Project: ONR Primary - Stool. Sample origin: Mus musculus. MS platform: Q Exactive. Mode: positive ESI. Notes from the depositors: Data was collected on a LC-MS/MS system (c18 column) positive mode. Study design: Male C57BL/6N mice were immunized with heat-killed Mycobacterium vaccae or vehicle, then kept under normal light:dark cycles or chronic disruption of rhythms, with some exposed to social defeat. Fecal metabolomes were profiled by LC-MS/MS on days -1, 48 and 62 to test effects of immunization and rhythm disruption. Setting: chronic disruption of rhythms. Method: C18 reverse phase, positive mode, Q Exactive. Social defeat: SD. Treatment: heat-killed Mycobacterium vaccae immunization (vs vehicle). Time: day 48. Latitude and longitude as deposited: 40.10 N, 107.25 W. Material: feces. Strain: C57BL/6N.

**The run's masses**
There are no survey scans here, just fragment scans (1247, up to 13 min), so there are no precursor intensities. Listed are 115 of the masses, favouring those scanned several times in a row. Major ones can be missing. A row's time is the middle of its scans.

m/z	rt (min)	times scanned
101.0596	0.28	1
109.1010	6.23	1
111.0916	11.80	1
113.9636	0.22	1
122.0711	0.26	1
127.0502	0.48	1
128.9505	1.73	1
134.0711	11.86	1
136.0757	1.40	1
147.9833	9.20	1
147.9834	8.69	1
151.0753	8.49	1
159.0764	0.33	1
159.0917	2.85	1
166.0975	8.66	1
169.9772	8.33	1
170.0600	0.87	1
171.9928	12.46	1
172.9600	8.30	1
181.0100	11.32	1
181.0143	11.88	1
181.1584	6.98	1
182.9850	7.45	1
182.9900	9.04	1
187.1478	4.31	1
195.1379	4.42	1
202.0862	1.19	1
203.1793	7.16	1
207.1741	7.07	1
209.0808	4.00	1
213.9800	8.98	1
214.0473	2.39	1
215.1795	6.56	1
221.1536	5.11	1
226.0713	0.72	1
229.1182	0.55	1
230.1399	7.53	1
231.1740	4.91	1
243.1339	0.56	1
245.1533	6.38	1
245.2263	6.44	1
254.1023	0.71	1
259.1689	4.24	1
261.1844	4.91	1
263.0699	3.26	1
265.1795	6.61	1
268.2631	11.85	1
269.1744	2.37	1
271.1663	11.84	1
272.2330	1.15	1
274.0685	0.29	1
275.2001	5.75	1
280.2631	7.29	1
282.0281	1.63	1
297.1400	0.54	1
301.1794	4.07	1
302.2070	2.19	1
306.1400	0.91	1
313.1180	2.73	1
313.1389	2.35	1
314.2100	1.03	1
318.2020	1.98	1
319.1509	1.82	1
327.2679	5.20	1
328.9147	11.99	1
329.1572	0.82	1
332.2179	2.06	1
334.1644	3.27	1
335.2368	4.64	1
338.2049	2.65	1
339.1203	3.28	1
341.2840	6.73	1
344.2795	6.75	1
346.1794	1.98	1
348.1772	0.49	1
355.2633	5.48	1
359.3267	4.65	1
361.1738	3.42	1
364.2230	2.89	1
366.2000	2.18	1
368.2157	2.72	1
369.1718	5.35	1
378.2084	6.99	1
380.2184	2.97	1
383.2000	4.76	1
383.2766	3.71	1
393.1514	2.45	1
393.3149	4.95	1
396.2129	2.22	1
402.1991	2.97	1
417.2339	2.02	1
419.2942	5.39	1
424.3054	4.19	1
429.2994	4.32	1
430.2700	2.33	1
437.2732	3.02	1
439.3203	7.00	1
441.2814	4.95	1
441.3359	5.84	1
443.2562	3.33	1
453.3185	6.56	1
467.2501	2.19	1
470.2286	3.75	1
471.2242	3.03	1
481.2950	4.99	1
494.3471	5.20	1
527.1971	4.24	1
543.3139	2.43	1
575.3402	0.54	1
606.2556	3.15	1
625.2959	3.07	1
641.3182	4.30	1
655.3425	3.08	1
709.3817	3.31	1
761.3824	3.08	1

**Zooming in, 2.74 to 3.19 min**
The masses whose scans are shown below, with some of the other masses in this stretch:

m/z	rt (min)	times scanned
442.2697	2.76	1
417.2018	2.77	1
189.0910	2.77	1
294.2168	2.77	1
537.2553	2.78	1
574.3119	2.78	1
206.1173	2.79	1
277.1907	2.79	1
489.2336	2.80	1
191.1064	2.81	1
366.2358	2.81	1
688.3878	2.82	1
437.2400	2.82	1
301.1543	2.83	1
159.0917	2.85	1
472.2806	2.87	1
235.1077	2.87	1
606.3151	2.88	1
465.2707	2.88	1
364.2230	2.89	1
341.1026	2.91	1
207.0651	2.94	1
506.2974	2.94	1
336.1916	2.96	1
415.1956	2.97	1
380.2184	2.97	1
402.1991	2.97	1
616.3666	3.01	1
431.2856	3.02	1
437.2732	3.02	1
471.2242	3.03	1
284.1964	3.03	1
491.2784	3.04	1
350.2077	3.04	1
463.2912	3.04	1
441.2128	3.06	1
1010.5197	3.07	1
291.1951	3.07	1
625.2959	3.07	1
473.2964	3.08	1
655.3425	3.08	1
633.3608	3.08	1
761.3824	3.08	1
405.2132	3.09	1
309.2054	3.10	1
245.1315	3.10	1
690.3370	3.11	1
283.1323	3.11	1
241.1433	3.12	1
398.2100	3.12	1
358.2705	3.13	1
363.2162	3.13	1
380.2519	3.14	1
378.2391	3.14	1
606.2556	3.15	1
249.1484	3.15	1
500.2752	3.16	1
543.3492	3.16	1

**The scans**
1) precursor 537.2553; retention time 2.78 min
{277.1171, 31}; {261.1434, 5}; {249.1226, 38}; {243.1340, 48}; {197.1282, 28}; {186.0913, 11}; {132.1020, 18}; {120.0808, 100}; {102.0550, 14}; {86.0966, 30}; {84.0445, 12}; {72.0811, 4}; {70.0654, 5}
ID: Ion formula C25H37N4O9+; adduct and structure open. Class: Polypeptides.
Peak assignments: 249.1226 = C13H17N2O3+ | 243.1340 = C11H19N2O4+ | 197.1282 = C10H17N2O2+ | 186.0913 = C12H12NO+ | 132.1020 = C6H14NO2+ | 120.0808 = C8H10N+ | 102.0550 = C4H8NO2+ | 86.0966 = C5H12N+ | 84.0445 = C4H6NO+ | 72.0811 = C4H10N+ | 70.0654 = C4H8N+

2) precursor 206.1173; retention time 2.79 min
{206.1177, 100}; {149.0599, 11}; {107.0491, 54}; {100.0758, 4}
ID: Ion formula C12H16NO2+; adduct and structure open.
Peak assignments: 206.1177 = precursor | 149.0599 = C9H9O2+ | 107.0491 = C7H7O+ | 100.0758 = C5H10NO+

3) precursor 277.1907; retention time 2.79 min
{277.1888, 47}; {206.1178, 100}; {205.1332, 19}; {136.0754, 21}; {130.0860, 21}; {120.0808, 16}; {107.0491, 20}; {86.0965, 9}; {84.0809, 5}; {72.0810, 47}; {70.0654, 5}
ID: Tentative composition C16H25N2O2+.
Peak assignments: 277.1888 = precursor | 206.1178 = C12H16NO2+ | 205.1332 = C12H17N2O+ | 136.0754 = C8H10NO+ | 130.0860 = C6H12NO2+ | 120.0808 = C8H10N+ | 107.0491 = C7H7O+ | 86.0965 = C5H12N+ | 84.0809 = C5H10N+ | 72.0810 = C4H10N+ | 70.0654 = C4H8N+

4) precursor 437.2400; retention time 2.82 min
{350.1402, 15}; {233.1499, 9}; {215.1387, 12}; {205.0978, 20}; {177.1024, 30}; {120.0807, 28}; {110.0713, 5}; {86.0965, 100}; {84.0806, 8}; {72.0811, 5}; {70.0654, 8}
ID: C21H33N4O6+; most likely C21H32N4O6 as [M+H]+. No structure assigned. Class: Polypeptides.
Peak assignments: 233.1499 = C10H21N2O4+ | 215.1387 = C10H19N2O3+ | 205.0978 = C11H13N2O2+ | 177.1024 = C10H13N2O+ | 120.0807 = C8H10N+ | 110.0713 = C5H8N3+ | 86.0965 = C5H12N+ | 84.0806 = C5H10N+ | 72.0811 = C4H10N+ | 70.0654 = C4H8N+

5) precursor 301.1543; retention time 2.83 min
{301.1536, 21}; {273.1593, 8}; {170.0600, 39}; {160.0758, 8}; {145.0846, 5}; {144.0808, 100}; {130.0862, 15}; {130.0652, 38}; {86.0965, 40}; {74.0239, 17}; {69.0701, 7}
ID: Ion formula C17H21N2O3+; adduct and structure open.
Peak assignments: 301.1536 = precursor | 273.1593 = C16H21N2O2+ | 170.0600 = C11H8NO+ | 160.0758 = C10H10NO+ | 144.0808 = C10H10N+ | 130.0862 = C6H12NO2+ | 130.0652 = C9H8N+ | 86.0965 = C5H12N+ | 74.0239 = C2H4NO2+ | 69.0701 = C5H9+

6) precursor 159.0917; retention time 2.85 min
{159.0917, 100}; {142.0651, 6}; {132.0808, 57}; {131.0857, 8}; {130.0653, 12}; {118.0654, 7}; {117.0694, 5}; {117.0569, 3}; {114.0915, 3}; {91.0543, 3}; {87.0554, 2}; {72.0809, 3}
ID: C10H11N2+; most likely C10H10N2 as [M+H]+. No structure assigned.
Peak assignments: 159.0917 = precursor | 142.0651 = C10H8N+ | 132.0808 = C9H10N+ | 130.0653 = C9H8N+ | 118.0654 = C8H8N+ | 117.0694 = C9H9+ | 91.0543 = C7H7+
Chance of each structure for C10H10N2 [M+H]+: 1,2,3,4-tetrahydropyrrolo[2,3-b]indole, c1ccc2c3c([nH]c2c1)NCC3 (0.14) | none of these (0.86)

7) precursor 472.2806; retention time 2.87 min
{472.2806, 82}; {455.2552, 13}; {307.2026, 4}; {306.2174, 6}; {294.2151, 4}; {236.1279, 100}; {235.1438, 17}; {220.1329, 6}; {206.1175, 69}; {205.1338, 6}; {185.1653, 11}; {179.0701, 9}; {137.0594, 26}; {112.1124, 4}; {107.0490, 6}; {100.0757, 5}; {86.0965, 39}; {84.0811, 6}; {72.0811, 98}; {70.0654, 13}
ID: Tentative composition C26H38N3O5+.
Peak assignments: 472.2806 = precursor | 455.2552 = C26H35N2O5+ | 307.2026 = C17H27N2O3+ | 306.2174 = C17H28N3O2+ | 236.1279 = C13H18NO3+ | 235.1438 = C13H19N2O2+ | 220.1329 = C13H18NO2+ | 206.1175 = C12H16NO2+ | 205.1338 = C12H17N2O+ | 185.1653 = C10H21N2O+ | 179.0701 = C10H11O3+ | 137.0594 = C8H9O2+ | 112.1124 = C7H14N+ | 107.0490 = C7H7O+ | 100.0757 = C5H10NO+ | 86.0965 = C5H12N+ | 84.0811 = C5H10N+ | 72.0811 = C4H10N+ | 70.0654 = C4H8N+
Chance of each structure for C26H37N3O5 [M+H]+: COc1cc(CCC(=O)NCCCCNCCCNC(=O)CCc2ccc(O)cc2)ccc1O (in silico) (0.11) | none of these (0.89)

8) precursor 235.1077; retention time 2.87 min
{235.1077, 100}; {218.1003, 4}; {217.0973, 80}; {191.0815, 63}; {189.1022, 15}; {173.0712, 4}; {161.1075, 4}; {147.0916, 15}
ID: Ion formula C12H15N2O3+; adduct and structure open.
Peak assignments: 235.1077 = precursor | 217.0973 = C12H13N2O2+ | 191.0815 = C10H11N2O2+ | 189.1022 = C11H13N2O+ | 173.0712 = C10H9N2O+ | 161.1075 = C10H13N2+ | 147.0916 = C9H11N2+

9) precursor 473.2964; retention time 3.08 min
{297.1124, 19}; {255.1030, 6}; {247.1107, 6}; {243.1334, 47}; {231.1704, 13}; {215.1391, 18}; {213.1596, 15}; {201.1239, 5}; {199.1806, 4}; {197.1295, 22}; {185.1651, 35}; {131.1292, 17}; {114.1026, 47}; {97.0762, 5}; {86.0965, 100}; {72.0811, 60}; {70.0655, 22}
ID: C22H41N4O7+; most likely C22H40N4O7 as [M+H]+. No structure assigned.
Peak assignments: 243.1334 = C11H19N2O4+ | 231.1704 = C11H23N2O3+ | 215.1391 = C10H19N2O3+ | 213.1596 = C11H21N2O2+ | 201.1239 = C9H17N2O3+ | 199.1806 = C11H23N2O+ | 185.1651 = C10H21N2O+ | 131.1292 = C5H15N4+ | 114.1026 = C5H12N3+ | 97.0762 = C5H9N2+ | 86.0965 = C5H12N+ | 72.0811 = C4H10N+ | 70.0655 = C4H8N+

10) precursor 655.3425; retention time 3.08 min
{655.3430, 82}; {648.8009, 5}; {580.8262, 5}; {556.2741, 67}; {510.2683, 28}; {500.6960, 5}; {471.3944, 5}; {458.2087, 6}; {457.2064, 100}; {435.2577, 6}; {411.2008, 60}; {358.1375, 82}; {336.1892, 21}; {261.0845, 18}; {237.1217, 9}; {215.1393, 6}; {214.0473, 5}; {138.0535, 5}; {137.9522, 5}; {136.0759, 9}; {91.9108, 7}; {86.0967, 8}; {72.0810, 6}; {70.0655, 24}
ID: C31H48N6NaO8+; most likely C31H48N6O8 as [M+Na]+. No structure assigned. Class: Polypeptides.
Peak assignments: 655.3430 = precursor | 556.2741 = C26H39N5NaO7+ | 510.2683 = C25H37N5NaO5+ | 457.2064 = C21H30N4NaO6+ | 358.1375 = C16H21N3NaO5+ | 336.1892 = C15H27N3NaO4+ | 261.0845 = C11H14N2NaO4+ | 237.1217 = C10H18N2NaO3+ | 215.1393 = C10H19N2O3+ | 214.0473 = C10H9NNaO3+ | 136.0759 = C8H10NO+ | 86.0967 = C5H12N+ | 72.0810 = C4H10N+ | 70.0655 = C4H8N+

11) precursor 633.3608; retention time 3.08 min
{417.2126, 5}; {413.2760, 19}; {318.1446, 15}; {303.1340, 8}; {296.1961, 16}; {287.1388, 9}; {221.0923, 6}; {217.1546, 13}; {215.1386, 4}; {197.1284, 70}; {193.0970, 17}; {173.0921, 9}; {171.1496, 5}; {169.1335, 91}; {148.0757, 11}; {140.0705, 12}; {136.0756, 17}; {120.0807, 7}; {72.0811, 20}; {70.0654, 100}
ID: Comes out with scan 10, and the two masses fit one molecule, C31H48N6O8, as [M+Na]+ there and [M+H]+ here. The ion is then C31H49N6O8+.
Peak assignments: 417.2126 = C21H29N4O5+ | 413.2760 = C20H37N4O5+ | 318.1446 = C16H20N3O4+ | 303.1340 = C16H19N2O4+ | 296.1961 = C15H26N3O3+ | 287.1388 = C16H19N2O3+ | 221.0923 = C11H13N2O3+ | 217.1546 = C10H21N2O3+ | 215.1386 = C10H19N2O3+ | 197.1284 = C10H17N2O2+ | 193.0970 = C10H13N2O2+ | 173.0921 = C7H13N2O3+ | 171.1496 = C9H19N2O+ | 169.1335 = C9H17N2O+ | 148.0757 = C9H10NO+ | 140.0705 = C7H10NO2+ | 136.0756 = C8H10NO+ | 120.0807 = C8H10N+ | 72.0811 = C4H10N+ | 70.0654 = C4H8N+
Chance of each structure for C31H48N6O8 [M+H]+: CC(C)C(NC(=O)C(NC(=O)C(NC(=O)C1CCCN1C(=O)C(Cc1ccc(O)cc1)NC(=O)CN)C(C)C)C(C)C)C(=O)O (in silico) (0.22) | none of these (0.78)

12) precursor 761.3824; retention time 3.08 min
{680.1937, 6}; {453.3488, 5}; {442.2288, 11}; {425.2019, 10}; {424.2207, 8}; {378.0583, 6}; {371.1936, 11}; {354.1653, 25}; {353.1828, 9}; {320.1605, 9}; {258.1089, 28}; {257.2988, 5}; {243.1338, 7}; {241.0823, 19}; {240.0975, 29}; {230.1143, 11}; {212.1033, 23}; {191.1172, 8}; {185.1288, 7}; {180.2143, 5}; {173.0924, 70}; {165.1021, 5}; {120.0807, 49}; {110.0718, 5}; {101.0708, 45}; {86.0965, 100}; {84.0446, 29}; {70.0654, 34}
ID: C35H53N8O11+; most likely C35H52N8O11 as [M+H]+. No structure assigned. Class: Polypeptides.
Peak assignments: 453.3488 = C29H45N2O2+ | 354.1653 = C16H24N3O6+ | 320.1605 = C16H22N3O4+ | 243.1338 = C11H19N2O4+ | 241.0823 = C10H13N2O5+ | 240.0975 = C10H14N3O4+ | 212.1033 = C9H14N3O3+ | 191.1172 = C11H15N2O+ | 185.1288 = C9H17N2O2+ | 173.0924 = C7H13N2O3+ | 165.1021 = C9H13N2O+ | 120.0807 = C8H10N+ | 110.0718 = C5H8N3+ | 101.0708 = C4H9N2O+ | 86.0965 = C5H12N+ | 84.0446 = C4H6NO+ | 70.0654 = C4H8N+

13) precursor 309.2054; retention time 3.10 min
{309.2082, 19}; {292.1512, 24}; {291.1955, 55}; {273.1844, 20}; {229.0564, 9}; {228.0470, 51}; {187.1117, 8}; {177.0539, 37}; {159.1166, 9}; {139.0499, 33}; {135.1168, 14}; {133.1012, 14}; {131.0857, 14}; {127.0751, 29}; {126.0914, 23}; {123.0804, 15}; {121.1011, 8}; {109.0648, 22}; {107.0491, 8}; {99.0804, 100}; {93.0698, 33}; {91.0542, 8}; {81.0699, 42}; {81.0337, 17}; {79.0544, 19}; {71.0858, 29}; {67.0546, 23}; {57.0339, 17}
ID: Ion formula C18H29O4+; adduct and structure open.
Peak assignments: 309.2082 = precursor | 291.1955 = C18H27O3+ | 273.1844 = C18H25O2+ | 159.1166 = C12H15+ | 135.1168 = C10H15+ | 133.1012 = C10H13+ | 131.0857 = C10H11+ | 127.0751 = C7H11O2+ | 123.0804 = C8H11O+ | 121.1011 = C9H13+ | 109.0648 = C7H9O+ | 107.0491 = C7H7O+ | 99.0804 = C6H11O+ | 93.0698 = C7H9+ | 91.0542 = C7H7+ | 81.0699 = C6H9+ | 81.0337 = C5H5O+ | 79.0544 = C6H7+ | 71.0858 = C5H11+ | 67.0546 = C5H7+ | 57.0339 = C3H5O+

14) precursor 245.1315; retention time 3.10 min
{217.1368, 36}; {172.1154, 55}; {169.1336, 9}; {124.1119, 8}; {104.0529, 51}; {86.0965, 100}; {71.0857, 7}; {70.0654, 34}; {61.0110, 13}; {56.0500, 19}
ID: C11H21N2O2S+; most likely C11H20N2O2S as [M+H]+. No structure assigned.
Peak assignments: 217.1368 = C10H21N2OS+ | 172.1154 = C9H18NS+ | 169.1336 = C9H17N2O+ | 124.1119 = C8H14N+ | 104.0529 = C4H10NS+ | 86.0965 = C5H12N+ | 71.0857 = C5H11+ | 70.0654 = C4H8N+ | 61.0110 = C2H5S+ | 56.0500 = C3H6N+
Chance of each structure for C11H20N2O2S [M+H]+: 3-butan-2-yl-6-(2-methylsulfanylethyl)piperazine-2,5-dione, CCC(C)C1NC(=O)C(CCSC)NC1=O (in silico) (0.08) | cyclo(L-leucyl-methionyl), CSCCC1NC(=O)C(CC(C)C)NC1=O (0.05) | none of these (0.87)

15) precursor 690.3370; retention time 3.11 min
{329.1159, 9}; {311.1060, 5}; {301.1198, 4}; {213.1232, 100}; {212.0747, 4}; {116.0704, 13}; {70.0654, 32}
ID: Ion formula C30H52N5O11S+; adduct and structure open.
Peak assignments: 213.1232 = C10H17N2O3+ | 212.0747 = C10H14NO2S+ | 116.0704 = C5H10NO2+ | 70.0654 = C4H8N+

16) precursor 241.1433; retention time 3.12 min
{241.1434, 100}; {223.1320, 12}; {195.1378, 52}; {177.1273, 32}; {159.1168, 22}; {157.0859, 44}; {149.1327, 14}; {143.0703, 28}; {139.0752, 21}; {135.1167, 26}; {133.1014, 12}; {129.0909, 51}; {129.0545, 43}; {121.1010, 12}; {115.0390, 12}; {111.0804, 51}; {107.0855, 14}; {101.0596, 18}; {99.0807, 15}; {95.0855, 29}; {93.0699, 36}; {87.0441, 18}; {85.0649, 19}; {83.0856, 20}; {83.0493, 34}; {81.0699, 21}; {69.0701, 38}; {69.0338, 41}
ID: C13H21O4+; most likely C13H20O4 as [M+H]+. No structure assigned.
Peak assignments: 241.1434 = precursor | 223.1320 = C13H19O3+ | 195.1378 = C12H19O2+ | 177.1273 = C12H17O+ | 159.1168 = C12H15+ | 157.0859 = C8H13O3+ | 149.1327 = C11H17+ | 143.0703 = C7H11O3+ | 139.0752 = C8H11O2+ | 135.1167 = C10H15+ | 133.1014 = C10H13+ | 129.0909 = C7H13O2+ | 129.0545 = C6H9O3+ | 121.1010 = C9H13+ | 115.0390 = C5H7O3+ | 111.0804 = C7H11O+ | 107.0855 = C8H11+ | 101.0596 = C5H9O2+ | 99.0807 = C6H11O+ | 95.0855 = C7H11+ | 93.0699 = C7H9+ | 87.0441 = C4H7O2+ | 85.0649 = C5H9O+ | 83.0856 = C6H11+ | 83.0493 = C5H7O+ | 81.0699 = C6H9+ | 69.0701 = C5H9+ | 69.0338 = C4H5O+

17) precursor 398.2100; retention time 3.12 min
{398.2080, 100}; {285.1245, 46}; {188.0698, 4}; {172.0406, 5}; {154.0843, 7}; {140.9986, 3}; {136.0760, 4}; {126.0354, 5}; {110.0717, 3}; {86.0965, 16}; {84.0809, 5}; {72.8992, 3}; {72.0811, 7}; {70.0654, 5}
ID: C17H33N3NaO4S+; most likely C17H33N3O4S as [M+Na]+. No structure assigned.
Peak assignments: 398.2080 = precursor | 285.1245 = C11H22N2NaO3S+ | 188.0698 = C11H10NO2+ | 172.0406 = C5H11NNaO2S+ | 154.0843 = C6H13NNaO2+ | 140.9986 = C4H6NaO2S+ | 136.0760 = C8H10NO+ | 126.0354 = C4H9NNaS+ | 110.0717 = C5H8N3+ | 86.0965 = C5H12N+ | 84.0809 = C5H10N+ | 72.0811 = C4H10N+ | 70.0654 = C4H8N+

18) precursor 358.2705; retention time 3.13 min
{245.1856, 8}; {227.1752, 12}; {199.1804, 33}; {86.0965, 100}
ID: C18H36N3O4+; most likely C18H35N3O4 as [M+H]+. No structure assigned.
Peak assignments: 245.1856 = C12H25N2O3+ | 227.1752 = C12H23N2O2+ | 199.1804 = C11H23N2O+ | 86.0965 = C5H12N+
Chance of each structure for C18H35N3O4 [M+H]+: Leu-leu-leu, CC(C)CC(N)C(=O)NC(CC(C)C)C(=O)NC(CC(C)C)C(=O)O (0.15) | Ile-Ile-Ile, CCC(C)C(N)C(=O)NC(C(=O)NC(C(=O)O)C(C)CC)C(C)CC (0.04) | none of these (0.81)

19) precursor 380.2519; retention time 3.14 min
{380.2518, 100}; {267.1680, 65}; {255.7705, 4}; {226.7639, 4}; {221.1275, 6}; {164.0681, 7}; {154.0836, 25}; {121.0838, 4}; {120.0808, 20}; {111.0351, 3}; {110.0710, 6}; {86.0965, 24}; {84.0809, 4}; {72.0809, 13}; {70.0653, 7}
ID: Elutes with scan 18, and the two masses fit one molecule, C18H35N3O4, as [M+H]+ there and [M+Na]+ here. The ion is then C18H35N3NaO4+.
Peak assignments: 380.2518 = precursor | 267.1680 = C12H24N2NaO3+ | 164.0681 = C7H11NNaO2+ | 154.0836 = C6H13NNaO2+ | 120.0808 = C8H10N+ | 110.0710 = C5H8N3+ | 86.0965 = C5H12N+ | 84.0809 = C5H10N+ | 72.0809 = C4H10N+ | 70.0653 = C4H8N+

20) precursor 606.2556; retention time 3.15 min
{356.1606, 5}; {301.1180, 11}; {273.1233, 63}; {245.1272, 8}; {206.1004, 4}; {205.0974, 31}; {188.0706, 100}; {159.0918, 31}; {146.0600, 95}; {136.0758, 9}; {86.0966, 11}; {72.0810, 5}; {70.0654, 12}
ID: Tentative composition C31H36N5O8+. Another ion of the same compound would help confirm this.
Peak assignments: 356.1606 = C19H22N3O4+ | 301.1180 = C16H17N2O4+ | 273.1233 = C15H17N2O3+ | 205.0974 = C11H13N2O2+ | 188.0706 = C11H10NO2+ | 159.0918 = C10H11N2+ | 146.0600 = C9H8NO+ | 136.0758 = C8H10NO+ | 86.0966 = C5H12N+ | 72.0810 = C4H10N+ | 70.0654 = C4H8N+

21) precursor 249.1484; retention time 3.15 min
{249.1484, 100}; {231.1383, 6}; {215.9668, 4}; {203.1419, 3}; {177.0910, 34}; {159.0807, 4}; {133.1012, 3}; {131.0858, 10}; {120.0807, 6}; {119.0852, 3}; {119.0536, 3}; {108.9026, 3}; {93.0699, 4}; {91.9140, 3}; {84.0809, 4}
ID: Precursor loses H2O to 231.1383. By mass alone: 133.1012 C10H13+, 131.0858 C10H11+, 119.0852 C9H11+, 93.0699 C7H9+, 84.0809 C5H10N+.

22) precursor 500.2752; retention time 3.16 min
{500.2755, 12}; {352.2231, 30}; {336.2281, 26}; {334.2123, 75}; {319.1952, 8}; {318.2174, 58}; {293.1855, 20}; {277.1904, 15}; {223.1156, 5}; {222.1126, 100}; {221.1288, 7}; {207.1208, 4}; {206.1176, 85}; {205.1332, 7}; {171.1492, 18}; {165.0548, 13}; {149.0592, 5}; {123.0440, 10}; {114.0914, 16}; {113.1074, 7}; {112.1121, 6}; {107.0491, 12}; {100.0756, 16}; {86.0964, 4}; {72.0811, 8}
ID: C27H38N3O6+; most likely C27H37N3O6 as [M+H]+. No structure assigned. Class: Phenols.
Peak assignments: 500.2755 = precursor | 352.2231 = C18H30N3O4+ | 336.2281 = C18H30N3O3+ | 334.2123 = C18H28N3O3+ | 318.2174 = C18H28N3O2+ | 293.1855 = C16H25N2O3+ | 277.1904 = C16H25N2O2+ | 222.1126 = C12H16NO3+ | 221.1288 = C12H17N2O2+ | 206.1176 = C12H16NO2+ | 205.1332 = C12H17N2O+ | 171.1492 = C9H19N2O+ | 165.0548 = C9H9O3+ | 149.0592 = C9H9O2+ | 123.0440 = C7H7O2+ | 114.0914 = C6H12NO+ | 113.1074 = C6H13N2+ | 112.1121 = C7H14N+ | 107.0491 = C7H7O+ | 100.0756 = C5H10NO+ | 86.0964 = C5H12N+ | 72.0811 = C4H10N+
Chance of each structure for C27H37N3O6 [M+H]+: CC(=O)NCCCCN(CCCNC(=O)CCc1ccc(O)cc1)C(=O)CCc1ccc(O)c(O)c1 (in silico) (0.11) | CC(=O)NCCCCN(CCCNC(=O)CCc1ccc(O)c(O)c1)C(=O)CCc1ccc(O)cc1 (in silico) (0.03) | none of these (0.86)

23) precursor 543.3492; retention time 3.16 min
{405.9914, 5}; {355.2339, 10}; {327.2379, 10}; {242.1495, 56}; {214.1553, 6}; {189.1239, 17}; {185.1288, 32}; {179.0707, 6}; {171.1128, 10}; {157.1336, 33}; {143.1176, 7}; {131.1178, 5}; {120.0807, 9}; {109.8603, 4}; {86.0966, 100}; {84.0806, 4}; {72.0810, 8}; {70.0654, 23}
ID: C25H47N6O7+; most likely C25H46N6O7 as [M+H]+. No structure assigned. Class: Polypeptides.
Peak assignments: 355.2339 = C17H31N4O4+ | 327.2379 = C16H31N4O3+ | 242.1495 = C11H20N3O3+ | 214.1553 = C10H20N3O2+ | 189.1239 = C8H17N2O3+ | 185.1288 = C9H17N2O2+ | 179.0707 = C10H11O3+ | 171.1128 = C8H15N2O2+ | 157.1336 = C8H17N2O+ | 143.1176 = C7H15N2O+ | 131.1178 = C6H15N2O+ | 120.0807 = C8H10N+ | 86.0966 = C5H12N+ | 84.0806 = C5H10N+ | 72.0810 = C4H10N+ | 70.0654 = C4H8N+

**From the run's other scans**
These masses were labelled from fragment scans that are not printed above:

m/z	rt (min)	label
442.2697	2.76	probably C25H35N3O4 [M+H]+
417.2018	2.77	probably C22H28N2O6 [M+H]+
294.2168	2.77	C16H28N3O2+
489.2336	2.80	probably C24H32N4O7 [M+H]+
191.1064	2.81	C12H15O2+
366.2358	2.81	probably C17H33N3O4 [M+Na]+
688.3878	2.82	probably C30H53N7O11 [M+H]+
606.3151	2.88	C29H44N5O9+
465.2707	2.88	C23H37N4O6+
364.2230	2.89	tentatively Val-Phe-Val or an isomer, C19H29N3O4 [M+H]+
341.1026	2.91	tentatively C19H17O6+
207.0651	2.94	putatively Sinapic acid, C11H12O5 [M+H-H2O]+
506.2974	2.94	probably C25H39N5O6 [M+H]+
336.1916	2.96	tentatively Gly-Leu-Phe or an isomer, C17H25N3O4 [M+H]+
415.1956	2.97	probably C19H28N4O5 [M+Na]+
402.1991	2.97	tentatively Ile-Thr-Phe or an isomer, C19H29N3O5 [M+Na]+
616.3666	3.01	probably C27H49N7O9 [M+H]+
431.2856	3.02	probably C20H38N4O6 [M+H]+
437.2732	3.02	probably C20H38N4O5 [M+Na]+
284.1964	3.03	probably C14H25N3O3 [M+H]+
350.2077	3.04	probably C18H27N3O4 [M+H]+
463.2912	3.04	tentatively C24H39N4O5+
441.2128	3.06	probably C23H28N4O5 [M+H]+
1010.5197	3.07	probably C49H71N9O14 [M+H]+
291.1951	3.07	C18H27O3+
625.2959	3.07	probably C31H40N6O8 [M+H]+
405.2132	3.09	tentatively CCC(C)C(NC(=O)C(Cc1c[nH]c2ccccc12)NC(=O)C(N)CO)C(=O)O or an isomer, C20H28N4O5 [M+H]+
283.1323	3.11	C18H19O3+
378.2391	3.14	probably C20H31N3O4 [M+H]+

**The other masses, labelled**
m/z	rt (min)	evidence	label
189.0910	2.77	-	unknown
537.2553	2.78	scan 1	C25H37N4O9+
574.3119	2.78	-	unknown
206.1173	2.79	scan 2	C12H16NO2+
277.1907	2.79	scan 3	tentatively C16H25N2O2+
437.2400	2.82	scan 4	probably C21H32N4O6 [M+H]+
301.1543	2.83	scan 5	C17H21N2O3+
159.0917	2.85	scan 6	probably C10H10N2 [M+H]+
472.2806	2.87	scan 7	tentatively C26H38N3O5+
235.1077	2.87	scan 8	C12H15N2O3+
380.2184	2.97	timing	probably [M+H]+ of the molecule that gives 402.1991 (tentatively Ile-Thr-Phe or an isomer)
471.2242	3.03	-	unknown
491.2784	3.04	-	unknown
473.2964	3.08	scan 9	probably C22H40N4O7 [M+H]+
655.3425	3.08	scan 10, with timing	probably [M+Na]+ of the molecule that gives 633.3608 (C31H48N6O8)
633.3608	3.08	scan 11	probably C31H48N6O8 [M+H]+
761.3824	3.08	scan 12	probably C35H52N8O11 [M+H]+
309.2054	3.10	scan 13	C18H29O4+
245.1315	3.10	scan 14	probably C11H20N2O2S [M+H]+
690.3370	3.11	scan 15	C30H52N5O11S+
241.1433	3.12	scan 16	probably C13H20O4 [M+H]+
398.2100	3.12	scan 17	probably C17H33N3O4S [M+Na]+
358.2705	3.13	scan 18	probably C18H35N3O4 [M+H]+
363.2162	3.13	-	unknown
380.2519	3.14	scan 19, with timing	probably [M+Na]+ of the molecule that gives 358.2705 (C18H35N3O4)
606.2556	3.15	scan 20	tentatively C31H36N5O8+
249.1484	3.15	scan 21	unknown
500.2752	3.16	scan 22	probably C27H37N3O6 [M+H]+
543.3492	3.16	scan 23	probably C25H46N6O7 [M+H]+

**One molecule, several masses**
- At 2.97 min, 2 masses probably come from one molecule, tentatively Ile-Thr-Phe or an isomer (C19H29N3O5): 402.1991 [M+Na]+ and 380.2184 [M+H]+.
- At 3.08 min, 2 masses probably come from one molecule, C31H48N6O8: 633.3608 [M+H]+ and 655.3425 [M+Na]+.
- At 3.13 min, 2 masses probably come from one molecule, C18H35N3O4: 358.2705 [M+H]+ and 380.2519 [M+Na]+.